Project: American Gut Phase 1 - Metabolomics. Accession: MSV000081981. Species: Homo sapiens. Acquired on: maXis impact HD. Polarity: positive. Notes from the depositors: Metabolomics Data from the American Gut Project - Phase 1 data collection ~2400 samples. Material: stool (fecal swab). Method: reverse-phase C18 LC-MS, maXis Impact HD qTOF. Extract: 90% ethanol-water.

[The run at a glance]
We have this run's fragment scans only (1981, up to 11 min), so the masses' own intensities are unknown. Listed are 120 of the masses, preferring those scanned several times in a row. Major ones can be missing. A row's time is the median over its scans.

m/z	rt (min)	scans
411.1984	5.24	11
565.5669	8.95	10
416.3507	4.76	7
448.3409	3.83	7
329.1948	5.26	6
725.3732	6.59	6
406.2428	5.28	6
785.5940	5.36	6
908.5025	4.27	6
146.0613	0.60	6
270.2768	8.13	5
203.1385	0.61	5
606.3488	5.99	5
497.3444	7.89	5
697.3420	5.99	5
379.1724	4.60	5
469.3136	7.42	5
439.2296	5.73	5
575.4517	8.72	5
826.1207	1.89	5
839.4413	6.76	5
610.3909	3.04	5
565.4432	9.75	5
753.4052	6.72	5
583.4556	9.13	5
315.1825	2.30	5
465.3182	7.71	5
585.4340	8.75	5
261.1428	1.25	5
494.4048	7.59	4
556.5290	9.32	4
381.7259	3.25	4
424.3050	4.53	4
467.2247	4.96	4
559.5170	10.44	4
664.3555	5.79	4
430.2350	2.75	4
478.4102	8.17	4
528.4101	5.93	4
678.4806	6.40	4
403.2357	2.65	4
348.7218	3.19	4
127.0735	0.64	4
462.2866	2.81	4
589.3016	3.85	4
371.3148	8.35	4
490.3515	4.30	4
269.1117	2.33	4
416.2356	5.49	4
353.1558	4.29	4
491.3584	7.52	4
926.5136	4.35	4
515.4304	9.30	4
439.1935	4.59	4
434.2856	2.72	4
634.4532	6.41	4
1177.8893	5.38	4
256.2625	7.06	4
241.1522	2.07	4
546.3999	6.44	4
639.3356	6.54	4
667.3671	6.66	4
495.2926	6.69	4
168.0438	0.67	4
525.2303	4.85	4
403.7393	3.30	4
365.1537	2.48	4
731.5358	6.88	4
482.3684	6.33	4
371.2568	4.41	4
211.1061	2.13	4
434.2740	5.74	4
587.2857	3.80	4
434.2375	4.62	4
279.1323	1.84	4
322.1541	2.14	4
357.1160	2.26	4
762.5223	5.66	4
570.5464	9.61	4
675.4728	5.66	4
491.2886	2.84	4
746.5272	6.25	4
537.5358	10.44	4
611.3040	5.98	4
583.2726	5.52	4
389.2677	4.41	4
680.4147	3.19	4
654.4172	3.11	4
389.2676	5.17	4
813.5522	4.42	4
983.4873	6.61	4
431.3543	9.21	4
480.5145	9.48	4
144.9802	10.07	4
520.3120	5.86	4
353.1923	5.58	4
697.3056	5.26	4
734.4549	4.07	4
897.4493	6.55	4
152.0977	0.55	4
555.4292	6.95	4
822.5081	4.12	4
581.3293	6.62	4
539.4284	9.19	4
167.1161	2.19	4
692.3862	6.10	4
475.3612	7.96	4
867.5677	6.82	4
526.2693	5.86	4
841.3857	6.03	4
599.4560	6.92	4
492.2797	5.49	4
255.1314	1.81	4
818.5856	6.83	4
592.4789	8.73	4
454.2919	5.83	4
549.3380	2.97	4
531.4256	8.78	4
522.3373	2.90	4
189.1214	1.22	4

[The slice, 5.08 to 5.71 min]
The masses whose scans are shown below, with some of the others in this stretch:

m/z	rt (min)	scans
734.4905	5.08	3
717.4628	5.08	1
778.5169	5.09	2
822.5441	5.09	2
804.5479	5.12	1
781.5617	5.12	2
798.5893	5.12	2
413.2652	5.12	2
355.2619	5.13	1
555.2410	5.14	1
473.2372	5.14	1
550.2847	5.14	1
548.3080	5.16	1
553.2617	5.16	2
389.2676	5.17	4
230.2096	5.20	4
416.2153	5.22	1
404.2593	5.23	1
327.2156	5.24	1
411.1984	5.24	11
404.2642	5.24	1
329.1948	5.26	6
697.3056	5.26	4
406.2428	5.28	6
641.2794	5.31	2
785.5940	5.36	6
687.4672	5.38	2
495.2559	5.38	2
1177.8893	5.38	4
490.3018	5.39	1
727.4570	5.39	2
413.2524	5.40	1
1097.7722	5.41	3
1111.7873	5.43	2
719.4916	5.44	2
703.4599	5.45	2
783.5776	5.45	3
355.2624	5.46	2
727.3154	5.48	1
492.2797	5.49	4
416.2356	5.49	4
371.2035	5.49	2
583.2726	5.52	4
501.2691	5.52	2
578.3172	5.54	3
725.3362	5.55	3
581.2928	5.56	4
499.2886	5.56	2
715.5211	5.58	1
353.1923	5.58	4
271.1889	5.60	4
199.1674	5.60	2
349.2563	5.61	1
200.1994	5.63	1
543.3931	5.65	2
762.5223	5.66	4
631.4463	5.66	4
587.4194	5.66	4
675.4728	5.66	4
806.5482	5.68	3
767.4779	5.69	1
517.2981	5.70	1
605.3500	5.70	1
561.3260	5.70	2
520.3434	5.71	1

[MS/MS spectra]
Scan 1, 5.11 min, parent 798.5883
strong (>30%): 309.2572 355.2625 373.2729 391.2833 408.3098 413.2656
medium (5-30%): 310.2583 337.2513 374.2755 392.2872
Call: Ion formula probably C48H80NO8+. Another ion of the same compound would help confirm this. Estimated probability 0.79.
Peak assignments: 413.2656 C26H37O4+ | 408.3098 C24H42NO4+ | 355.2625 C24H35O2+ | 309.2572 C23H33+

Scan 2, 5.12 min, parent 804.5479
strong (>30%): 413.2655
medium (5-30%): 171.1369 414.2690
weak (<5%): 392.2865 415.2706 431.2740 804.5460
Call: Ion formula probably C48H76NaO8+. The selected precursor is its M+1 isotope peak. Estimated probability 0.70.

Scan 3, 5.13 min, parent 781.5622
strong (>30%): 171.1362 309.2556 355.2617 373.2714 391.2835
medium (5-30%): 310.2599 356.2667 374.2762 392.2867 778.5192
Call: The ion is C48H77O8+. Estimated probability 1.00. Likely class: Steroids and steroid derivatives.
Peak assignments: 391.2835 C24H39O4+ | 373.2714 C24H37O3+ | 355.2617 C24H35O2+ | 309.2556 C23H33+ | 171.1362 C10H19O2+

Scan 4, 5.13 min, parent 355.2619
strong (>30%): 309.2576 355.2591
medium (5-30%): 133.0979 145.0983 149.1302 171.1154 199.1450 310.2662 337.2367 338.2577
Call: The ion is C24H35O2+. This scan alone may not settle the call. Estimated probability 0.92.
Peak assignments: 355.2591 C24H35O2+ (precursor) | 309.2576 C23H33+ loss of CH2O2 | 199.1450 C15H19+ | 171.1154 C13H15+ | 149.1302 C11H17+ | 145.0983 C11H13+

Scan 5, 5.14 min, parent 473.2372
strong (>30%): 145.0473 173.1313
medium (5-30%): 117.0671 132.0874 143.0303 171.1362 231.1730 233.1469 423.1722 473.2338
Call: Ion formula probably C23H37O10+. This scan alone may not settle the call. Estimated probability 0.74.
Peak assignments: 473.2338 C23H37O10+ (precursor) | 231.1730 C16H23O+ | 173.1313 C13H17+ | 171.1362 C10H19O2+ | 145.0473 C6H9O4+ | 117.0671 C9H9+

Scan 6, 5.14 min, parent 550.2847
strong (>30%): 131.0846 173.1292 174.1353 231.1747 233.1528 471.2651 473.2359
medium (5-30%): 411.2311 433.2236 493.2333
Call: Ion formula probably C25H44NO12+. This scan alone may not settle the call. Estimated probability 0.78.
Peak assignments: 473.2359 C23H37O10+ loss of C2H7NO2 | 433.2236 C17H37O12+ | 411.2311 C22H35O7+ | 233.1528 C15H21O2+ | 231.1747 C16H23O+ | 173.1292 C13H17+ | 131.0846 C10H11+

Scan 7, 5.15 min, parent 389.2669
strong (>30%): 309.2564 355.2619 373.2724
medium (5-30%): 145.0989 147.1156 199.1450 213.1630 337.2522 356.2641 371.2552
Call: The ion is C24H37O4+.

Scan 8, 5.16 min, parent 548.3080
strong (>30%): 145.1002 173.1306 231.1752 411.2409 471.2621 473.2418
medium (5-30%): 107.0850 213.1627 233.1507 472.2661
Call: Ion formula probably C26H46NO11+. This scan alone may not settle the call. Estimated probability 0.69.
Peak assignments: 472.2661 C20H42NO11+ loss of C6H4 | 233.1507 C15H21O2+ | 213.1627 C16H21+ | 173.1306 C13H17+ | 145.1002 C11H13+ | 107.0850 C8H11+

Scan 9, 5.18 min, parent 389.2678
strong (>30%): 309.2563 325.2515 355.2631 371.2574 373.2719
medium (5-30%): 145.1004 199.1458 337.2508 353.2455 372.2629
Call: The ion is C24H37O4+. Estimated probability 1.00. Likely class: Steroids and steroid derivatives.
Possible structures for C24H36O4 [M+H]+ (probability): 3,12-Diketocholanic acid, CC(CCC(=O)O)C1CCC2C3CCC4CC(=O)CCC4(C)C3CC(=O)C12C 20% | not listed 80%
Peak assignments: 371.2574 C24H35O3+ loss of H2O | 353.2455 C24H33O2+ loss of 2 H2O | 325.2515 C23H33O+ loss of CH2O2 + H2O | 309.2563 C23H33+ loss of CH4O4 | 199.1458 C15H19+ | 145.1004 C11H13+

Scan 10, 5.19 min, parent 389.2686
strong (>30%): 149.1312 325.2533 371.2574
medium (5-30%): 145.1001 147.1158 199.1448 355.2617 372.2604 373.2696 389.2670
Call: Likely formula C24H36O4 ([M+H]+, ion C24H37O4+). Estimated probability 0.93. Likely class: Steroids and steroid derivatives.
Possible structures for C24H36O4 [M+H]+ (probability): 3,12-Diketocholanic acid, CC(CCC(=O)O)C1CCC2C3CCC4CC(=O)CCC4(C)C3CC(=O)C12C 31% | not listed 69%
Peak assignments: 389.2670 C24H37O4+ (precursor) | 371.2574 C24H35O3+ loss of H2O | 325.2533 C23H33O+ loss of CH2O2 + H2O | 199.1448 C15H19+ | 149.1312 C11H17+ | 147.1158 C11H15+ | 145.1001 C11H13+

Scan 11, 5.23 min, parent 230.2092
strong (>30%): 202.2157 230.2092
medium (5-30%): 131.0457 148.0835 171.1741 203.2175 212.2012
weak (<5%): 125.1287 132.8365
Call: Likely formula C13H27NO2 ([M+H]+, ion C13H28NO2+). Estimated probability 0.94.
Peak assignments: 230.2092 C13H28NO2+ (precursor) | 212.2012 C13H26NO+ loss of H2O | 202.2157 C12H28NO+ loss of CO | 171.1741 C11H23O+ loss of C2H5NO

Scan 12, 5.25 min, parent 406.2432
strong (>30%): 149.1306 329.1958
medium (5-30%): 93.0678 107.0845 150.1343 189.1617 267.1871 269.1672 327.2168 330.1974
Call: Likely formula C19H32O8 ([M+NH4]+, ion C19H36NO8+). Estimated probability 0.93. Likely class: Carboxylic acids and derivatives.
Peak assignments: 329.1958 C17H29O6+ loss of C2H7NO2 | 327.2168 C18H31O5+ loss of CH5NO3 | 189.1617 C14H21+ | 149.1306 C11H17+ | 107.0845 C8H11+ | 93.0678 C7H9+

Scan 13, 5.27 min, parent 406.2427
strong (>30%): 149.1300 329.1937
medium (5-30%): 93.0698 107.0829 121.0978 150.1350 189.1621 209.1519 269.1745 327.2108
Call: Likely formula C19H32O8 ([M+NH4]+, ion C19H36NO8+). Estimated probability 0.97. Likely class: Carboxylic acids and derivatives.
Peak assignments: 329.1937 C17H29O6+ loss of C2H7NO2 | 327.2108 C18H31O5+ loss of CH5NO3 | 209.1519 C13H21O2+ | 189.1621 C14H21+ | 149.1300 C11H17+ | 107.0829 C8H11+ | 93.0698 C7H9+

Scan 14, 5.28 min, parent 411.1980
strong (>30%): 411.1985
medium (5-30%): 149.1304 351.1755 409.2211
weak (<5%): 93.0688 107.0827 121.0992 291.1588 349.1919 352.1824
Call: Elutes with scan 12, and the two masses fit one molecule, C19H32O8, as [M+NH4]+ there and [M+Na]+ here. That would make the ion C19H32NaO8+.
Peak assignments: 411.1985 C19H32NaO8+ (precursor) | 351.1755 C17H28NaO6+ loss of C2H4O2 | 349.1919 C18H30NaO5+ loss of CH2O3 | 291.1588 C17H23O4+ | 93.0688 C7H9+

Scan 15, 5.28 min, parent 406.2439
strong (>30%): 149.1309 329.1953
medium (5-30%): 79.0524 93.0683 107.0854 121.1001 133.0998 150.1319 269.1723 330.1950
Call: Likely formula C19H32O8 ([M+NH4]+, ion C19H36NO8+). Estimated probability 0.97. Likely class: Carboxylic acids and derivatives.
Peak assignments: 329.1953 C17H29O6+ loss of C2H7NO2 | 269.1723 C15H25O4+ | 149.1309 C11H17+ | 133.0998 C10H13+ | 121.1001 C9H13+ | 107.0854 C8H11+ | 93.0683 C7H9+ | 79.0524 C6H7+

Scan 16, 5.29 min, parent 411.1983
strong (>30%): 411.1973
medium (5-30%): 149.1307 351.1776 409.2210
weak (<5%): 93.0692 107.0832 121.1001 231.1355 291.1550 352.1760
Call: Appears at about the same time as scan 12, and the two masses fit one molecule, C19H32O8, as [M+NH4]+ there and [M+Na]+ here. The ion is then C19H32NaO8+.
Peak assignments: 411.1973 C19H32NaO8+ (precursor) | 231.1355 C13H20NaO2+ | 149.1307 C11H17+ | 121.1001 C9H13+ | 93.0692 C7H9+

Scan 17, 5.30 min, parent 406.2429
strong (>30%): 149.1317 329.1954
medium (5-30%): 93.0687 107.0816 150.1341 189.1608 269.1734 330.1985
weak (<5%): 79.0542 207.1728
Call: Likely formula C19H32O8 ([M+NH4]+, ion C19H36NO8+). Estimated probability 0.98. Likely class: Carboxylic acids and derivatives.
Peak assignments: 329.1954 C17H29O6+ loss of C2H7NO2 | 269.1734 C15H25O4+ | 189.1608 C14H21+ | 149.1317 C11H17+ | 93.0687 C7H9+

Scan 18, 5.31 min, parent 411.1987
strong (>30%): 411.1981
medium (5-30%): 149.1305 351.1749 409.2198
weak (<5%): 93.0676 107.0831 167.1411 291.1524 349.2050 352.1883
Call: Elutes with scan 12, and together they fit one molecule, C19H32O8, as [M+NH4]+ there and [M+Na]+ here. So this ion is probably C19H32NaO8+.
Peak assignments: 411.1981 C19H32NaO8+ (precursor) | 351.1749 C17H28NaO6+ loss of C2H4O2 | 291.1524 C15H24NaO4+ | 167.1411 C11H19O+

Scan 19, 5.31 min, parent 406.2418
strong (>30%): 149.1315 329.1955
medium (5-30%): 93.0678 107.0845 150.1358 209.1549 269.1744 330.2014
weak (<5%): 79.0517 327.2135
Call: Likely formula C19H32O8 ([M+NH4]+, ion C19H36NO8+). Estimated probability 0.97. Likely class: Carboxylic acids and derivatives.
Peak assignments: 329.1955 C17H29O6+ loss of C2H7NO2 | 327.2135 C18H31O5+ loss of CH5NO3 | 149.1315 C11H17+ | 107.0845 C8H11+ | 93.0678 C7H9+ | 79.0517 C6H7+

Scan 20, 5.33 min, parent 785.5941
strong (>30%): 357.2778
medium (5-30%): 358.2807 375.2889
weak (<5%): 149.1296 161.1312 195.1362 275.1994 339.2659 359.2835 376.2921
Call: The ion is C48H81O8+. Estimated probability 1.00. Likely class: Steroids and steroid derivatives.
Peak assignments: 375.2889 C24H39O3+ | 357.2778 C24H37O2+

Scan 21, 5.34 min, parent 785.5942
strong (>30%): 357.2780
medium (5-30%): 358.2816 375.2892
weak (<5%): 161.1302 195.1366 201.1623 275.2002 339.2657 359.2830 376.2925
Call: The ion is C48H81O8+. Estimated probability 1.00. Likely class: Steroids and steroid derivatives.
Peak assignments: 375.2892 C24H39O3+ | 357.2780 C24H37O2+

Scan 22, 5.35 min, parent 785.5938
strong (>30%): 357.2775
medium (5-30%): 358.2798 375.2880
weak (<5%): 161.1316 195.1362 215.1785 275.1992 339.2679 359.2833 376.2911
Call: The ion is C48H81O8+. Estimated probability 1.00. Likely class: Steroids and steroid derivatives.
Peak assignments: 375.2880 C24H39O3+ | 357.2775 C24H37O2+ | 195.1362 C12H19O2+

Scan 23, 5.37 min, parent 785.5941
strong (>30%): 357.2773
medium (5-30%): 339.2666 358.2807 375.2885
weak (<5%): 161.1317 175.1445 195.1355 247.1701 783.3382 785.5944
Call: The ion is C48H81O8+. Estimated probability 1.00. Likely class: Steroids and steroid derivatives.
Peak assignments: 375.2885 C24H39O3+ | 357.2773 C24H37O2+ | 339.2666 C24H35O+ | 161.1317 C12H17+

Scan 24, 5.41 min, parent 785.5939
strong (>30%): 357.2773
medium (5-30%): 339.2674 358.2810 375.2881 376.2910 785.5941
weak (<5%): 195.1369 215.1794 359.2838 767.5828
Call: The ion is C48H81O8+. Estimated probability 1.00. Likely class: Steroids and steroid derivatives.
Peak assignments: 785.5941 C48H81O8+ (precursor) | 375.2881 C24H39O3+ | 357.2773 C24H37O2+ | 339.2674 C24H35O+

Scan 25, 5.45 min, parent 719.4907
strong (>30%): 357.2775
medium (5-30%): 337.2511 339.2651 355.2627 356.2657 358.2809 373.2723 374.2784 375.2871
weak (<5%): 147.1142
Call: Ion formula probably C36H72NaO12+. Another ion of the same compound would help confirm this. Estimated probability 0.54.
Peak assignments: 373.2723 C24H37O3+ | 357.2775 C24H37O2+ | 355.2627 C24H35O2+ | 337.2511 C24H33O+

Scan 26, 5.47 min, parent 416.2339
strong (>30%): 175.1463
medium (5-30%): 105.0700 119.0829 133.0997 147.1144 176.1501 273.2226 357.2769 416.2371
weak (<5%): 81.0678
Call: Tentatively Cc1cc(C(C)(C)C)cc(C)c1CN1CCN(c2ccc(S(N)(=O)=O)cc2)CC1 (C23H33N3O2S, [M+H]+). Estimated probability 0.51.
Possible structures for C23H33N3O2S [M+H]+ (probability): Cc1cc(C(C)(C)C)cc(C)c1CN1CCN(c2ccc(S(N)(=O)=O)cc2)CC1 51% | not listed 49%
Peak assignments: 416.2371 C23H34N3O2S+ (precursor) | 175.1463 C13H19+ | 147.1144 C11H15+ | 133.0997 C10H13+ | 119.0829 C9H11+ | 105.0700 C8H9+ | 81.0678 C6H9+

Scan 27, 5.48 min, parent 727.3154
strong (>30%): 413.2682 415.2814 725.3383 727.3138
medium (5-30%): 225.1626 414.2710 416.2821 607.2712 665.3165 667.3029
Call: Ion formula probably C33H52NaO16+. This scan alone may not settle the call. Estimated probability 0.73.
Peak assignments: 727.3138 C33H52NaO16+ (precursor) | 225.1626 C17H21+

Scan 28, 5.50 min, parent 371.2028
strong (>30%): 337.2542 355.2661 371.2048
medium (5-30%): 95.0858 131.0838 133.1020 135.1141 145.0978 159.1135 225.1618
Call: Ion formula probably C17H32NaO7+. Another ion of the same compound would help confirm this.

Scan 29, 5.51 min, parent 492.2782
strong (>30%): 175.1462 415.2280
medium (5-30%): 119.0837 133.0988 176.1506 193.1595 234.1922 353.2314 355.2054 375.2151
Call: Likely formula C23H38O10 ([M+NH4]+, ion C23H42NO10+). Estimated probability 0.83. Likely class: Carboxylic acids and derivatives.
Possible structures for C23H38O10 [M+NH4]+ (probability): (4,6,7,9-tetraacetyloxy-5-propyldecan-2-yl) acetate, CCCC(C(CC(C)OC(C)=O)OC(C)=O)C(OC(C)=O)C(CC(C)OC(C)=O)OC(C)=O 9% | CCCC(CC(CC(CC(CC(C)OC(C)=O)OC(C)=O)OC(C)=O)OC(C)=O)OC(C)=O (in silico) 5% | not listed 86%
Peak assignments: 415.2280 C21H35O8+ loss of C2H7NO2 | 375.2151 C22H31O5+ | 355.2054 C19H31O6+ | 353.2314 C20H33O5+ | 175.1462 C13H19+ | 133.0988 C10H13+ | 119.0837 C9H11+

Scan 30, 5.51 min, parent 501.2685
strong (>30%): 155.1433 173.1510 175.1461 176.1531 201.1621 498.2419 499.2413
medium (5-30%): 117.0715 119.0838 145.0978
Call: Ion formula probably C25H41O10+. This scan alone may not settle the call. Estimated probability 0.88.
Peak assignments: 201.1621 C15H21+ | 175.1461 C13H19+ | 173.1510 C10H21O2+ | 155.1433 C10H19O+ | 119.0838 C9H11+

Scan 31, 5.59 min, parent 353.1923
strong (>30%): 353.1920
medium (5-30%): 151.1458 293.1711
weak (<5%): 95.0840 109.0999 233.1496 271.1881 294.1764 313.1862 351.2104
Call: Likely formula C17H30O6 ([M+Na]+, ion C17H30NaO6+). Estimated probability 0.94.
Possible structures for C17H30O6 [M+Na]+ (probability): (3,7-diacetyloxy-2,8-dimethylnonan-5-yl) acetate, CC(=O)OC(CC(OC(C)=O)C(C)C)CC(OC(C)=O)C(C)C 11% | 2,2-bis(acetyloxymethyl)nonyl acetate, CCCCCCCC(COC(C)=O)(COC(C)=O)COC(C)=O 11% | not listed 78%
Peak assignments: 353.1920 C17H30NaO6+ (precursor) | 109.0999 C8H13+

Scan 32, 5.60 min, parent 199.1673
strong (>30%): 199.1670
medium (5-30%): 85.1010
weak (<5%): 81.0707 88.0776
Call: Likely formula C12H22O2 ([M+H]+, ion C12H23O2+). Estimated probability 0.94.
Peak assignments: 199.1670 C12H23O2+ (precursor) | 85.1010 C6H13+ | 81.0707 C6H9+

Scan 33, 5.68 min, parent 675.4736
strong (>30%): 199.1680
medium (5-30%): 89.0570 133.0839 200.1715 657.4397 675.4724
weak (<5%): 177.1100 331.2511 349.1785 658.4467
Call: Ion formula probably C32H68NO13+. The selected precursor is its M+1 isotope peak. Estimated probability 0.51.

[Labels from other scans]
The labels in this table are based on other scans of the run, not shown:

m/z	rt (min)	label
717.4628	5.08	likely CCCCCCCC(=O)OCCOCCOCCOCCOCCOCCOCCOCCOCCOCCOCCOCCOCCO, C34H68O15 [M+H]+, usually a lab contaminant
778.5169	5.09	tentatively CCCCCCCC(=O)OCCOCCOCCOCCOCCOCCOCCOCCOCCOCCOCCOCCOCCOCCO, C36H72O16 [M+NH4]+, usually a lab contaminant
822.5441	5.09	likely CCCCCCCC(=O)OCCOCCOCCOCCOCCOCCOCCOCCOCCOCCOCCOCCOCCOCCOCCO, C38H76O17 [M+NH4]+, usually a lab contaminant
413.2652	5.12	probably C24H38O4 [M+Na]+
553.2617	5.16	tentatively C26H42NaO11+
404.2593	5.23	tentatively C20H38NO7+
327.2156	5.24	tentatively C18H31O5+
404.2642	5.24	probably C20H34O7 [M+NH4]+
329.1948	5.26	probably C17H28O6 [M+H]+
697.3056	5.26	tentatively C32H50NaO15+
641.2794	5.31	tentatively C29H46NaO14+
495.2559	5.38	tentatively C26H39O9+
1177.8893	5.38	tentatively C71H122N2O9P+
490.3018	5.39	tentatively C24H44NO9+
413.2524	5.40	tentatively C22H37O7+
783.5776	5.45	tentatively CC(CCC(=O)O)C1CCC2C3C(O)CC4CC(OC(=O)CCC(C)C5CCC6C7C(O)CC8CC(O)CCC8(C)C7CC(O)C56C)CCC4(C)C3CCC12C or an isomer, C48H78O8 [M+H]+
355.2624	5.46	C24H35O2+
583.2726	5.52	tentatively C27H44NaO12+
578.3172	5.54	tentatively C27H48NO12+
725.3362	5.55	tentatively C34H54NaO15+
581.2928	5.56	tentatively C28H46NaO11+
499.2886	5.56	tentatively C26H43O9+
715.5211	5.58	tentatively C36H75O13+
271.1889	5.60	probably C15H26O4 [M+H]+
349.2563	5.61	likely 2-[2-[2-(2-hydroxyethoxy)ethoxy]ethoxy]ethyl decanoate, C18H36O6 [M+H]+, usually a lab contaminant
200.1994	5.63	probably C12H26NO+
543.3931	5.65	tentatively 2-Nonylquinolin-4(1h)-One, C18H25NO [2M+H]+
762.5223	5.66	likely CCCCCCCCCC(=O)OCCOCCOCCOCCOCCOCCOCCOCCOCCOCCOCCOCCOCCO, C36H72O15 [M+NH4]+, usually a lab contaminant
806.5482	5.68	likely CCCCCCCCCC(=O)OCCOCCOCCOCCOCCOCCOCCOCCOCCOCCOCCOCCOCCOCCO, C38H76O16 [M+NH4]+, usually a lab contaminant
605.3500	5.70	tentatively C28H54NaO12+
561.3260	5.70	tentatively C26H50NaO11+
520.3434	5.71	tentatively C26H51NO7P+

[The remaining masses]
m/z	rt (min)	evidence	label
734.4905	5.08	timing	probably [M+NH4]+ of the molecule that gives 717.4628 (C34H68O15), usually a lab contaminant
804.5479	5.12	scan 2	perhaps an isotope peak of C48H76NaO8+
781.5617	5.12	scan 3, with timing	probably [2M+H]+ of the molecule that gives 413.2652 (C24H38O4)
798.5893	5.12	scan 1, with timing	probably [2M+NH4]+ of the molecule that gives 413.2652 (C24H38O4)
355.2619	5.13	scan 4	probably C24H35O2+
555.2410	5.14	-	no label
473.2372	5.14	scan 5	tentatively C23H37O10+
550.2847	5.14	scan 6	tentatively C25H44NO12+
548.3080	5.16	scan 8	tentatively C26H46NO11+
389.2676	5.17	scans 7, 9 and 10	probably C24H36O4 [M+H]+
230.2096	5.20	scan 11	probably C13H27NO2 [M+H]+
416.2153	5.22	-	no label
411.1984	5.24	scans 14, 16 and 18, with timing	probably [M+Na]+ of the molecule that gives 406.2428 (C19H32O8)
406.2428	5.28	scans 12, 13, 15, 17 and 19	probably C19H32O8 [M+NH4]+
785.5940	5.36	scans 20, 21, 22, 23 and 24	C48H81O8+
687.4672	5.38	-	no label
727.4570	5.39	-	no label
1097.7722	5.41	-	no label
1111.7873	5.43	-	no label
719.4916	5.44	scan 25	tentatively C36H72NaO12+
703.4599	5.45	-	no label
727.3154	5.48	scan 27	tentatively C33H52NaO16+
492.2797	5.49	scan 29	probably C23H38O10 [M+NH4]+
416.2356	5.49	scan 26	tentatively Cc1cc(C(C)(C)C)cc(C)c1CN1CCN(c2ccc(S(N)(=O)=O)cc2)CC1, C23H33N3O2S [M+H]+
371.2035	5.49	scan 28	tentatively C17H32NaO7+
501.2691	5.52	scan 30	tentatively C25H41O10+
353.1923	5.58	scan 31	probably C17H30O6 [M+Na]+
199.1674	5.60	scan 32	probably C12H22O2 [M+H]+
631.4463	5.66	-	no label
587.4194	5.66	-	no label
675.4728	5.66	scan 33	perhaps an isotope peak of C32H68NO13+
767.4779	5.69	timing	probably [M+Na]+ of the molecule that gives 762.5223 (C36H72O15), usually a lab contaminant
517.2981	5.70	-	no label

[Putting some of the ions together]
- At 5.08 min, 2 masses probably come from one molecule, likely CCCCCCCC(=O)OCCOCCOCCOCCOCCOCCOCCOCCOCCOCCOCCOCCOCCO (C34H68O15), usually a lab contaminant: 717.4628 [M+H]+ and 734.4905 [M+NH4]+.
- At 5.12 min, 3 masses probably come from one molecule, C24H38O4: 413.2652 [M+Na]+, 781.5617 [2M+H]+ and 798.5893 [2M+NH4]+.
- At 5.28 min, 2 masses probably come from one molecule, C19H32O8: 406.2428 [M+NH4]+ and 411.1984 [M+Na]+.
- At 5.66 min, 2 masses probably come from one molecule, likely CCCCCCCCCC(=O)OCCOCCOCCOCCOCCOCCOCCOCCOCCOCCOCCOCCOCCO (C36H72O15), usually a lab contaminant: 762.5223 [M+NH4]+ and 767.4779 [M+Na]+.